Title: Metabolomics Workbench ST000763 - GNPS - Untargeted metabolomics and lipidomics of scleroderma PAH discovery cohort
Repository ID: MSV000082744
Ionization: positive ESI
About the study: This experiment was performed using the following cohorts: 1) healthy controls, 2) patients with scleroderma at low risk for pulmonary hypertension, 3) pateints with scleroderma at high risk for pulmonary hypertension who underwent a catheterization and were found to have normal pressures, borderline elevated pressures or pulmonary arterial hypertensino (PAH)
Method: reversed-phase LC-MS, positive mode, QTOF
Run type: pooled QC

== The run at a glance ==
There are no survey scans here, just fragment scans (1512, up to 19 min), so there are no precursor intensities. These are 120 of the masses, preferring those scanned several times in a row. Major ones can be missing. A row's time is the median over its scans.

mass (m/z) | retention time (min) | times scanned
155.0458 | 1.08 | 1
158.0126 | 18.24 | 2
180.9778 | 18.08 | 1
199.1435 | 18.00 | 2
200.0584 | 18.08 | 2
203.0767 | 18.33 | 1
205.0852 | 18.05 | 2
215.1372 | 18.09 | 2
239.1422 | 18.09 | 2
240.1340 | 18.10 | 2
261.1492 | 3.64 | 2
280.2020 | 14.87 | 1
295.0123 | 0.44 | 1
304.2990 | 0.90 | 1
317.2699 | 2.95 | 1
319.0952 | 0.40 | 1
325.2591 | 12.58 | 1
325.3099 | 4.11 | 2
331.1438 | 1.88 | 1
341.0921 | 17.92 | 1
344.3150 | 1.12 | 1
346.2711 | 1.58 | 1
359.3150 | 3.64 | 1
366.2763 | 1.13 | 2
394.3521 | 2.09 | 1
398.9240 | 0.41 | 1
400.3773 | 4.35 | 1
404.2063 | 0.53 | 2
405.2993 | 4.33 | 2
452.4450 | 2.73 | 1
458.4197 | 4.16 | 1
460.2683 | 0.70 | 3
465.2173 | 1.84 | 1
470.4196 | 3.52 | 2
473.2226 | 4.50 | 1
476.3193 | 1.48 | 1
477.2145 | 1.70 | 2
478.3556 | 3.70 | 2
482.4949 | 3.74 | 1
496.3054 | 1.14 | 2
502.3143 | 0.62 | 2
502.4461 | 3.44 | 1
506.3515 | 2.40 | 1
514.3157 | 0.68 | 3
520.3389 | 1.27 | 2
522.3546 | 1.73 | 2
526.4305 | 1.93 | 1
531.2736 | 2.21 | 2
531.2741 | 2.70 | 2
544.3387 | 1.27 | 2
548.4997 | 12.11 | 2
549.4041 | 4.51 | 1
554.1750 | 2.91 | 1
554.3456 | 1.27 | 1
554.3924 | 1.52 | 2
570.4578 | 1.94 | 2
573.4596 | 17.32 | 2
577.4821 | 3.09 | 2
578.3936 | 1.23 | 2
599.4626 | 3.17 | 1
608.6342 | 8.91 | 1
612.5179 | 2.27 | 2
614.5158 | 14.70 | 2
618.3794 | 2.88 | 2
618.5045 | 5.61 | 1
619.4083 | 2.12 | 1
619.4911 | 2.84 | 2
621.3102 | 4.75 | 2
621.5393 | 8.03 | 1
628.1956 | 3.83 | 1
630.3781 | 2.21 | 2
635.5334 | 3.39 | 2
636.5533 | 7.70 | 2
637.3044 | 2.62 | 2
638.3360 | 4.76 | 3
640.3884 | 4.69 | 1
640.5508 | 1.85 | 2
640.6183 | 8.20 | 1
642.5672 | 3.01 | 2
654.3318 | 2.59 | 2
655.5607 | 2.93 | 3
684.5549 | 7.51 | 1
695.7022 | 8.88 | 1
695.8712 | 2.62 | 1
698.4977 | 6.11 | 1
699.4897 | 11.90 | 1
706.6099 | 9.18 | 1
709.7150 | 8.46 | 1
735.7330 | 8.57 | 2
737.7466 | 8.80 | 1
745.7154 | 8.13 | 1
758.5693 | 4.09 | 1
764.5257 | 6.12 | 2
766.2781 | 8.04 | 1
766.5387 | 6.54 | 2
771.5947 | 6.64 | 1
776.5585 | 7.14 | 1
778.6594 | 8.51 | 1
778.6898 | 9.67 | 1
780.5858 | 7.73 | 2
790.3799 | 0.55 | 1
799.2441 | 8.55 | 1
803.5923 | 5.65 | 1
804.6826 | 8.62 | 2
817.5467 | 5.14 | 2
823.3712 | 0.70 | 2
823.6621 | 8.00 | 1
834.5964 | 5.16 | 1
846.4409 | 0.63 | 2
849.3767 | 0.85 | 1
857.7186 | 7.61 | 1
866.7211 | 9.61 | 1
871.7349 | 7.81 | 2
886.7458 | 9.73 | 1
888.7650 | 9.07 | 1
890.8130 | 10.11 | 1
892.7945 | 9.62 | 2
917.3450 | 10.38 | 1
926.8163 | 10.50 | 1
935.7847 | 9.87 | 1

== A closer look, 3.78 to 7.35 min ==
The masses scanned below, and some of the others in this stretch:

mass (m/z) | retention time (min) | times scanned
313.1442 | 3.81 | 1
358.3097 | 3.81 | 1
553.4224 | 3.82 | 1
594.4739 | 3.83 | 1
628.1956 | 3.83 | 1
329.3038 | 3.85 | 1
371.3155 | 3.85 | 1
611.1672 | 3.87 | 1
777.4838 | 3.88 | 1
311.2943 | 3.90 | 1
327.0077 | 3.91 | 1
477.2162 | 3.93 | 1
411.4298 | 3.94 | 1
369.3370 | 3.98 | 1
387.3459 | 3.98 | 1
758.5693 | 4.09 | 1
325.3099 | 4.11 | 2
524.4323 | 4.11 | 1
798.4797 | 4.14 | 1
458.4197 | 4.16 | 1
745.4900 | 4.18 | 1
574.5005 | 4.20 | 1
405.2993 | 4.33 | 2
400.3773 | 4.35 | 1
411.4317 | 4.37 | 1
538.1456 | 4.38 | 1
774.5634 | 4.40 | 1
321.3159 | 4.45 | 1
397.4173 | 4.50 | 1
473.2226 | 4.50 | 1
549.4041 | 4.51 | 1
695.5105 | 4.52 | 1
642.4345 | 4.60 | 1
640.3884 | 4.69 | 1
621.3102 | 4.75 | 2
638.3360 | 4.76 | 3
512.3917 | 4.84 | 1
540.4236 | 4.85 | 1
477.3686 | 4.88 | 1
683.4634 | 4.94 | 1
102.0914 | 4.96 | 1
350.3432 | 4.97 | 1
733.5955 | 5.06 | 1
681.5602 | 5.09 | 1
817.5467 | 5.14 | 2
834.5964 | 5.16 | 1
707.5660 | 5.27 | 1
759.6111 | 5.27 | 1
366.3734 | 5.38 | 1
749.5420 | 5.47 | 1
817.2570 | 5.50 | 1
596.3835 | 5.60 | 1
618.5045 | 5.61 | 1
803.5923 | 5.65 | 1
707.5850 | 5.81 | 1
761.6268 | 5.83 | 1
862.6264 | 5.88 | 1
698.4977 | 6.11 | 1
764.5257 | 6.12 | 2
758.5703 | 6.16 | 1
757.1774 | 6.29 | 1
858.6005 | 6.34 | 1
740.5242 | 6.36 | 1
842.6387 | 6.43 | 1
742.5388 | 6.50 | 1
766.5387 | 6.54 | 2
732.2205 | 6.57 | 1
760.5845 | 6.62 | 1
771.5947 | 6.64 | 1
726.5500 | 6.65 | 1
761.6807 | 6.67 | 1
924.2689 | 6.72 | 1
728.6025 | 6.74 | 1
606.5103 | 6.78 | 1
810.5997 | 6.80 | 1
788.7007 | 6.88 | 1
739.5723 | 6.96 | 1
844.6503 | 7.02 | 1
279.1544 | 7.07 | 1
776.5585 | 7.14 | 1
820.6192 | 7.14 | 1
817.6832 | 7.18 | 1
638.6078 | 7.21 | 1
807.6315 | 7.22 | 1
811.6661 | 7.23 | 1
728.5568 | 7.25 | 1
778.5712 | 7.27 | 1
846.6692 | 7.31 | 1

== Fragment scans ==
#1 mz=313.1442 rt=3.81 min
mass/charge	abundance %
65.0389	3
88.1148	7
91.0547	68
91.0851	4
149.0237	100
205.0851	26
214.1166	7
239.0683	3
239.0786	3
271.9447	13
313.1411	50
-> [M+H]+ of C19H20O4; probably Benzyl butyl phthalate, CCCCOC(=O)c1ccccc1C(=O)OCc1ccccc1 or a near isomer. Class: Benzene and substituted derivatives.
Peaks: m/z 91.0547 C7H7+ | m/z 149.0237 C8H5O3+ | m/z 205.0851 C12H13O3+ | m/z 313.1411 precursor
Ranked candidates for C19H20O4 [M+H]+: 44% Benzyl butyl phthalate, CCCCOC(=O)c1ccccc1C(=O)OCc1ccccc1 | 56% other

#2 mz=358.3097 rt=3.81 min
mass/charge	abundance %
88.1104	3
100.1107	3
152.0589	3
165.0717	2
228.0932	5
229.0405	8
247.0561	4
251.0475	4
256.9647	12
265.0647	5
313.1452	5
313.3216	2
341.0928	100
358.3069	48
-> Tentative composition C22H41NNaO+. This ion alone may not settle the call. Some main peaks are unassigned, so the spectrum may be mixed.

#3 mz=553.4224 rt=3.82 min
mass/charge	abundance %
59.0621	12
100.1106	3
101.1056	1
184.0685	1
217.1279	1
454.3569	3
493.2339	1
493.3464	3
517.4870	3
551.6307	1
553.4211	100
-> Tentative composition C31H57N2O6+. This ion alone may not settle the call.

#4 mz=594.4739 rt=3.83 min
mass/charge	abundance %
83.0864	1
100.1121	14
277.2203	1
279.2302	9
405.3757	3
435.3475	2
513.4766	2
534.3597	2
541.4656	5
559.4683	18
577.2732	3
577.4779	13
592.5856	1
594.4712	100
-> Low-mass fragments fit 100.1121 C6H14N+, 83.0864 C6H11+. No confident formula. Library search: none.

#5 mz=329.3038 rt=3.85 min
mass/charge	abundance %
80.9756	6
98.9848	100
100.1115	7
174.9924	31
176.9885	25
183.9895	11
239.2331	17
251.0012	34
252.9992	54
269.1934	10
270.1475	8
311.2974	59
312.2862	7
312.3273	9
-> C20H41O3+; most likely C20H40O3 as [M+H]+. No structure assigned. Some main peaks are unassigned, so the spectrum may be mixed.

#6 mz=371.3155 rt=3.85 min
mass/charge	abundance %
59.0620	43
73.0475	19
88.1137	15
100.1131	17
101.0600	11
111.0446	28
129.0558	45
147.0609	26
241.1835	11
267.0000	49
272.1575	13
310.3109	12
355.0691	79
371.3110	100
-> Low-mass fragments fit 111.0446 C6H7O2+, 101.0600 C5H9O2+. No confident formula. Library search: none.

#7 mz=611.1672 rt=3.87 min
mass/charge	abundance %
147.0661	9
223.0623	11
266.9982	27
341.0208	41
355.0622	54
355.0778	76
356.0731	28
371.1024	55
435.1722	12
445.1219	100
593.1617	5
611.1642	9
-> Reads as siloxane background ion. A better scan would help confirm this.

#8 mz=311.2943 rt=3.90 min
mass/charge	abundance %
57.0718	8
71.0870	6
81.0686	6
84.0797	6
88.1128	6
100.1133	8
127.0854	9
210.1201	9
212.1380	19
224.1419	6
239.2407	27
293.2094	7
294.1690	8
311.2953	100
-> Low-mass fragments fit 88.1128 C5H14N+, 84.0797 C5H10N+. Possible markers: 84.0797 (lysine or pipecolate immonium). No confident formula. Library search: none.

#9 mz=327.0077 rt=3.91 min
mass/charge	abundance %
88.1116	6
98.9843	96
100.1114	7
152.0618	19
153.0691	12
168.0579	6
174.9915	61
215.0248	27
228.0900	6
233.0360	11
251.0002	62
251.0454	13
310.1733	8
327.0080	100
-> Tentative composition C9H19Cl3O4P+. The call may need more than this one scan.

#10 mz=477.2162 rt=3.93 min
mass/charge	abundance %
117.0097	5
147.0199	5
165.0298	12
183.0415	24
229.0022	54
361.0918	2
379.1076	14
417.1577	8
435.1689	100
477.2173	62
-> Tentative composition C22H39O7P2+. Class: Benzene and substituted derivatives.
Peaks: m/z 147.0199 C5H8O3P+ | m/z 165.0298 C5H10O4P+ | m/z 229.0022 C5H11O6P2+ | m/z 379.1076 C15H25O7P2+ | m/z 417.1577 C19H31O6P2+ | m/z 435.1689 C19H33O7P2+ | m/z 477.2173 precursor

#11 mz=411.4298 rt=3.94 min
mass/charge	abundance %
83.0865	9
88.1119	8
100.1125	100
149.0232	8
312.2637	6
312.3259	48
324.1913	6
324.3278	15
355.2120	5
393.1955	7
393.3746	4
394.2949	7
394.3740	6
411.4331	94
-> Ion formula C26H55N2O+; adduct and structure open. A better scan would help confirm this.
Peaks: m/z 83.0865 C6H11+ | m/z 88.1119 C5H14N+ | m/z 100.1125 C6H14N+ | m/z 312.3259 C20H42NO+ | m/z 411.4331 precursor

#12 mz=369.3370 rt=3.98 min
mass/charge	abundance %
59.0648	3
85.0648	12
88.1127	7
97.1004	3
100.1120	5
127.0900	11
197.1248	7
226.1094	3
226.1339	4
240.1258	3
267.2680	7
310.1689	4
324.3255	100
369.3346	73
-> Tentative composition C23H45O3+. A better scan would help confirm this.

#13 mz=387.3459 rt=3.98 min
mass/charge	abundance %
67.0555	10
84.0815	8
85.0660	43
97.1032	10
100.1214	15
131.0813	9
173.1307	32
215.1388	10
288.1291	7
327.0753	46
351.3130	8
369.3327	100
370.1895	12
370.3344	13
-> Ion formula C23H47O4+; adduct and structure open. A better scan would help confirm this.

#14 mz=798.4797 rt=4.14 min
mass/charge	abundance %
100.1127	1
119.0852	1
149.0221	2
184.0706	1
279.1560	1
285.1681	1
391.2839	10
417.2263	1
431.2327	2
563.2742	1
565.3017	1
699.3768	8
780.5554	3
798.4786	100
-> Low-mass fragments fit 119.0852 C9H11+, 100.1127 C6H14N+. No confident formula. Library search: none.

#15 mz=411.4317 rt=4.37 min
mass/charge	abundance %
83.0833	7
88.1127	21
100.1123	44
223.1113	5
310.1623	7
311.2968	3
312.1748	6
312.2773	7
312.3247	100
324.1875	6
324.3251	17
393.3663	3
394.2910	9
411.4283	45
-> Ion formula C26H55N2O+; adduct and structure open.
Peaks: m/z 88.1127 C5H14N+ | m/z 100.1123 C6H14N+ | m/z 312.3247 C20H42NO+ | m/z 324.3251 C21H42NO+ | m/z 411.4283 precursor

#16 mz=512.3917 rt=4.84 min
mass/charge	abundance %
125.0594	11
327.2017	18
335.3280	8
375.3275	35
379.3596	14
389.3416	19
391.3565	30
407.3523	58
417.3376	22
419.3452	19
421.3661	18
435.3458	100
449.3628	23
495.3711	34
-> C29H54NO6+; most likely C29H50O6 as [M+NH4]+. No structure assigned.
Peaks: m/z 125.0594 C7H9O2+ | m/z 327.2017 C17H29NO5+• | m/z 375.3275 C25H43O2+ | m/z 389.3416 C26H45O2+ | m/z 391.3565 C26H47O2+ | m/z 407.3523 C26H47O3+ | m/z 417.3376 C27H45O3+ | m/z 421.3661 C27H49O3+ | m/z 435.3458 C27H47O4+ | m/z 449.3628 C28H49O4+

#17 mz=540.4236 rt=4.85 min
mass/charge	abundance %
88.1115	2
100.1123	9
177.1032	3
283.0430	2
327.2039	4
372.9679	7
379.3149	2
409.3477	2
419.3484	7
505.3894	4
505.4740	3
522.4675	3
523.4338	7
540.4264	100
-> Low-mass fragments fit 100.1123 C6H14N+, 88.1115 C5H14N+. No confident formula. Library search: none.

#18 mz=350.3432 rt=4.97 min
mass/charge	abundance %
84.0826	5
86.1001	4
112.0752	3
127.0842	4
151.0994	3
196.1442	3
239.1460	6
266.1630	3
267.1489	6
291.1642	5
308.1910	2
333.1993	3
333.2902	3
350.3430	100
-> No confident formula. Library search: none.

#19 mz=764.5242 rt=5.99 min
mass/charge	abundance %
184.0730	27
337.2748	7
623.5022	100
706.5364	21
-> Ion formula C43H75NO8P+; adduct and structure open. Class: Glycerophospholipids.
Peaks: m/z 184.0730 C5H15NO4P+ | m/z 337.2748 C21H37O3+ | m/z 623.5022 C41H67O4+

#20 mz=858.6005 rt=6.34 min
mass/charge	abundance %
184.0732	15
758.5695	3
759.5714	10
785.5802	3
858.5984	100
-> C50H85NO8P+; most likely C50H84NO8P as [M+H]+. No structure assigned. Class: Glycerophospholipids.
Peaks: m/z 184.0732 C5H15NO4P+ | m/z 785.5802 C48H82O6P+ | m/z 858.5984 precursor

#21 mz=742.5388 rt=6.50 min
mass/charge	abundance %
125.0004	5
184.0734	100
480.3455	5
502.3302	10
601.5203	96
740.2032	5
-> Ion formula C41H77NO8P+; adduct and structure open. Class: Glycerophospholipids.
Peaks: m/z 125.0004 C2H6O4P+ | m/z 184.0734 C5H15NO4P+ | m/z 480.3455 C24H51NO6P+ | m/z 502.3302 C26H49NO6P+ | m/z 601.5203 C39H69O4+

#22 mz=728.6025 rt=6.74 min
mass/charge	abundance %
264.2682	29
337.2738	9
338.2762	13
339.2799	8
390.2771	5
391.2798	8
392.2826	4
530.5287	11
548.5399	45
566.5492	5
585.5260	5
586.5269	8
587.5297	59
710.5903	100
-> C42H82NO8+; most likely C42H81NO8 as [M+H]+. No structure assigned. Class: Sphingolipids.
Peaks: m/z 264.2682 C18H34N+ | m/z 337.2738 C21H37O3+ | m/z 390.2771 C27H36NO+ | m/z 530.5287 C36H68NO+ | m/z 548.5399 C36H70NO2+ | m/z 566.5492 C36H72NO3+ | m/z 585.5260 C39H69O3+ | m/z 710.5903 C42H80NO7+

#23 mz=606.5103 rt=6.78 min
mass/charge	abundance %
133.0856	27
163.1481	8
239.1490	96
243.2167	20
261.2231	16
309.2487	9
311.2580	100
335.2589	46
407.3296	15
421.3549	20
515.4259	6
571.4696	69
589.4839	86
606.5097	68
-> Ion formula C37H68NO5+; adduct and structure open. Class: Glycerolipids.
Peaks: m/z 163.1481 C12H19+ | m/z 311.2580 C19H35O3+ | m/z 335.2589 C21H35O3+ | m/z 421.3549 C26H47NO3+• | m/z 571.4696 C37H63O4+ | m/z 589.4839 C37H65O5+ | m/z 606.5097 precursor

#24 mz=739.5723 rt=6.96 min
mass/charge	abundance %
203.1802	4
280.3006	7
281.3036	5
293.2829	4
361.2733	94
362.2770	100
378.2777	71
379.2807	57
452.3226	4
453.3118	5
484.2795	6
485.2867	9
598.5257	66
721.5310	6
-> Ranked ion formulas (unconfirmed): C42H80N2O6P+ 0.10. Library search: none.

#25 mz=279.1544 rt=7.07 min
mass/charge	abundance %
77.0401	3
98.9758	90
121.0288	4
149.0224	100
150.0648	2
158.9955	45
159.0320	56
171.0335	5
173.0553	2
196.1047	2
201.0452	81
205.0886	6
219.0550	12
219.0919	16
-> Probably not a sample metabolite as such: calcium adduct ion, CaC10H27N2O4+.

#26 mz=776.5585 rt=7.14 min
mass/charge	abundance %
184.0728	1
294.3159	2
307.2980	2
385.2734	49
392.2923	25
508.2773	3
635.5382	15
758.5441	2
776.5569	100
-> A weak lead: PE O-40:7, C45H78NO7P, [M+H]+.
Peaks: m/z 385.2734 C25H37O3+ | m/z 635.5382 C43H71O3+ | m/z 776.5569 precursor

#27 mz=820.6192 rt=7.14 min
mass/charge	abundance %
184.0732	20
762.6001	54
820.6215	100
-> Tentative composition C48H87NO7P+. A better scan would help confirm this.

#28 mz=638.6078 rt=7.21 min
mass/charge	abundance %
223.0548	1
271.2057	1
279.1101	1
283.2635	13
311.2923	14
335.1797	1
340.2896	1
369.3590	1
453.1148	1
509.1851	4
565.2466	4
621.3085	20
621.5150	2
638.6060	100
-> Tentative composition C40H80NO4+.

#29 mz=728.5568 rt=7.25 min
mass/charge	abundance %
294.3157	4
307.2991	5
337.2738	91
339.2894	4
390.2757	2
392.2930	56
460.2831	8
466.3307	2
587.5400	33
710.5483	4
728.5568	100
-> A weak lead: PE O-36:3, C41H78NO7P, [M+H]+.
Peaks: m/z 294.3157 C20H40N+ | m/z 307.2991 C21H39O+ | m/z 337.2738 C21H37O3+ | m/z 339.2894 C21H39O3+ | m/z 460.2831 C23H43NO6P+ | m/z 587.5400 C39H71O3+ | m/z 710.5483 C41H77NO6P+ | m/z 728.5568 precursor

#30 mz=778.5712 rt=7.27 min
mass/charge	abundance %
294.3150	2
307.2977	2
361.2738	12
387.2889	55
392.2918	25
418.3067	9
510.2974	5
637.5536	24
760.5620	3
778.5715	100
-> A weak lead: PE O-40:6, C45H80NO7P, [M+H]+.
Peaks: m/z 361.2738 C23H37O3+ | m/z 387.2889 C25H39O3+ | m/z 418.3067 C22H45NO4P+ | m/z 510.2974 C27H45NO6P+ | m/z 637.5536 C43H73O3+ | m/z 760.5620 C45H79NO6P+ | m/z 778.5715 precursor

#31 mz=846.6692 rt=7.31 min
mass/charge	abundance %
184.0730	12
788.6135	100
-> Tentative composition C46H93N3O8P+. This ion alone may not settle the call.
Peaks: m/z 184.0730 C5H15NO4P+ | m/z 788.6135 C44H87NO8P+

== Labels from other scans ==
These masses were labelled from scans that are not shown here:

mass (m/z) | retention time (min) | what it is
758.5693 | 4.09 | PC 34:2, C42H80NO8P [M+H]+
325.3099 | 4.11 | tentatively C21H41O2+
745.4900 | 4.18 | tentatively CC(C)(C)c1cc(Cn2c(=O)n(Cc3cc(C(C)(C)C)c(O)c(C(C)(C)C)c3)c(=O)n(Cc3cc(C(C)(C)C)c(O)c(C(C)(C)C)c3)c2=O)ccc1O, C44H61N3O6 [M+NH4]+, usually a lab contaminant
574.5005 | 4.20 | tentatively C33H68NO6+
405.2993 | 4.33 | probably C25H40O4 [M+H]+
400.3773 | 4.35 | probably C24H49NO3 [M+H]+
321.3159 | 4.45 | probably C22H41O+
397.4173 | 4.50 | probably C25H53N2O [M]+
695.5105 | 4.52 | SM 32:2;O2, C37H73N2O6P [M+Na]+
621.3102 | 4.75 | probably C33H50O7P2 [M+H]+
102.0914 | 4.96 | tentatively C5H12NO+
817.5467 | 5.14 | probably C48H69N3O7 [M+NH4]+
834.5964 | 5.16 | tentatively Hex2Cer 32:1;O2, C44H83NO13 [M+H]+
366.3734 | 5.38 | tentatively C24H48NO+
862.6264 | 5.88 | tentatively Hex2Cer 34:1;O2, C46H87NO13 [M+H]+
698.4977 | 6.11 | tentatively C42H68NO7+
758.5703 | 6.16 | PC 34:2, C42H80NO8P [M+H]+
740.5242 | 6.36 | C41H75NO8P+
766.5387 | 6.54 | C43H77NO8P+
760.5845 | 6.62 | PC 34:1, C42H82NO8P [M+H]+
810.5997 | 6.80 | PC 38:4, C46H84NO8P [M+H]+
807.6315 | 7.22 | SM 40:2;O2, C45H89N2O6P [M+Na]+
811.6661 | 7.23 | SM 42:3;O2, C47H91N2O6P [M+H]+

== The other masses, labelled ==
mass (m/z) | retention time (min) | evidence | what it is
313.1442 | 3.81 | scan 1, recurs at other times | likely Benzyl butyl phthalate or an isomer, C19H20O4 [M+H]+, usually a lab contaminant (perhaps background, or a peak's tail)
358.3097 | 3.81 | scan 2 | tentatively C22H41NNaO+ (the spectrum may be mixed)
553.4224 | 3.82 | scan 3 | tentatively C31H57N2O6+
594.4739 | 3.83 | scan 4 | unknown
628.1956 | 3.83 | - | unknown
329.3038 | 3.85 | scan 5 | probably C20H40O3 [M+H]+ (the spectrum may be mixed)
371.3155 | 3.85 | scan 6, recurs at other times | unknown (perhaps background, or a peak's tail)
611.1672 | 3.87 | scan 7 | probably a siloxane background ion
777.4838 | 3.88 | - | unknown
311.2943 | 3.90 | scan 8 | unknown
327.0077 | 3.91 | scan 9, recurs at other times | tentatively C9H19Cl3O4P+ (perhaps background, or a peak's tail)
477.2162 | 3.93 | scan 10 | tentatively C22H39O7P2+
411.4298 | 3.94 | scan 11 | probably C26H55N2O+
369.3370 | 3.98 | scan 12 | tentatively C23H45O3+
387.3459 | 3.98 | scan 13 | probably C23H47O4+
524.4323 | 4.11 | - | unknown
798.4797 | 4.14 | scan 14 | unknown
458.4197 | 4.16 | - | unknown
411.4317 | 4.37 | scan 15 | C26H55N2O+
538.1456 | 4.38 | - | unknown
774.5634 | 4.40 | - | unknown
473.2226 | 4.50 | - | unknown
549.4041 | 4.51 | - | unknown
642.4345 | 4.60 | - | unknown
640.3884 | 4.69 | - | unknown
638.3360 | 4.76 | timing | probably [M+NH4]+ of the molecule that gives 621.3102 (C33H50O7P2)
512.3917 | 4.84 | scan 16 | probably C29H50O6 [M+NH4]+
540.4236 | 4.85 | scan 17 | unknown
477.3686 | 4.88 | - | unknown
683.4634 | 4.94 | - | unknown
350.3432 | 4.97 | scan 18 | unknown
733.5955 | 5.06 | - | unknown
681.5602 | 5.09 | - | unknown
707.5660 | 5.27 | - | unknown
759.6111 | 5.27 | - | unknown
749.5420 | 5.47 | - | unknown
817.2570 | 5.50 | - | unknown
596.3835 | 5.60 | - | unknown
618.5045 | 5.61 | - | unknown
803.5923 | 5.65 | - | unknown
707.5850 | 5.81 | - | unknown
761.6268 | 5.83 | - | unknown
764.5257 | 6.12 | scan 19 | C43H75NO8P+
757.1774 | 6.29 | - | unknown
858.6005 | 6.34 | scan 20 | probably C50H84NO8P [M+H]+
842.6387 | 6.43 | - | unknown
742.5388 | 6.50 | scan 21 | C41H77NO8P+
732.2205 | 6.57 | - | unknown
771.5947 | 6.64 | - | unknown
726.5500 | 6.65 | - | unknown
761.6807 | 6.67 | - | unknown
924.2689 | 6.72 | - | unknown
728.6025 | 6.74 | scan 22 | probably C42H81NO8 [M+H]+
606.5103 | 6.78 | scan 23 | C37H68NO5+
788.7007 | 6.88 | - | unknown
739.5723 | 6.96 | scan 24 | unknown
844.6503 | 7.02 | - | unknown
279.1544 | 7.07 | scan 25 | probably a calcium adduct ion
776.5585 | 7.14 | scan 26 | tentatively PE O-40:7, C45H78NO7P [M+H]+
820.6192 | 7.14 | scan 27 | tentatively C48H87NO7P+
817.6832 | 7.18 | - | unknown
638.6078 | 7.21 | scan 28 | tentatively C40H80NO4+
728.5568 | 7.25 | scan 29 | tentatively PE O-36:3, C41H78NO7P [M+H]+
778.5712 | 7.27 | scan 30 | tentatively PE O-40:6, C45H80NO7P [M+H]+
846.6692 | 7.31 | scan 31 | tentatively C46H93N3O8P+

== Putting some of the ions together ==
- At 4.75 min, 2 masses probably come from one molecule, C33H50O7P2: 621.3102 [M+H]+ and 638.3360 [M+NH4]+.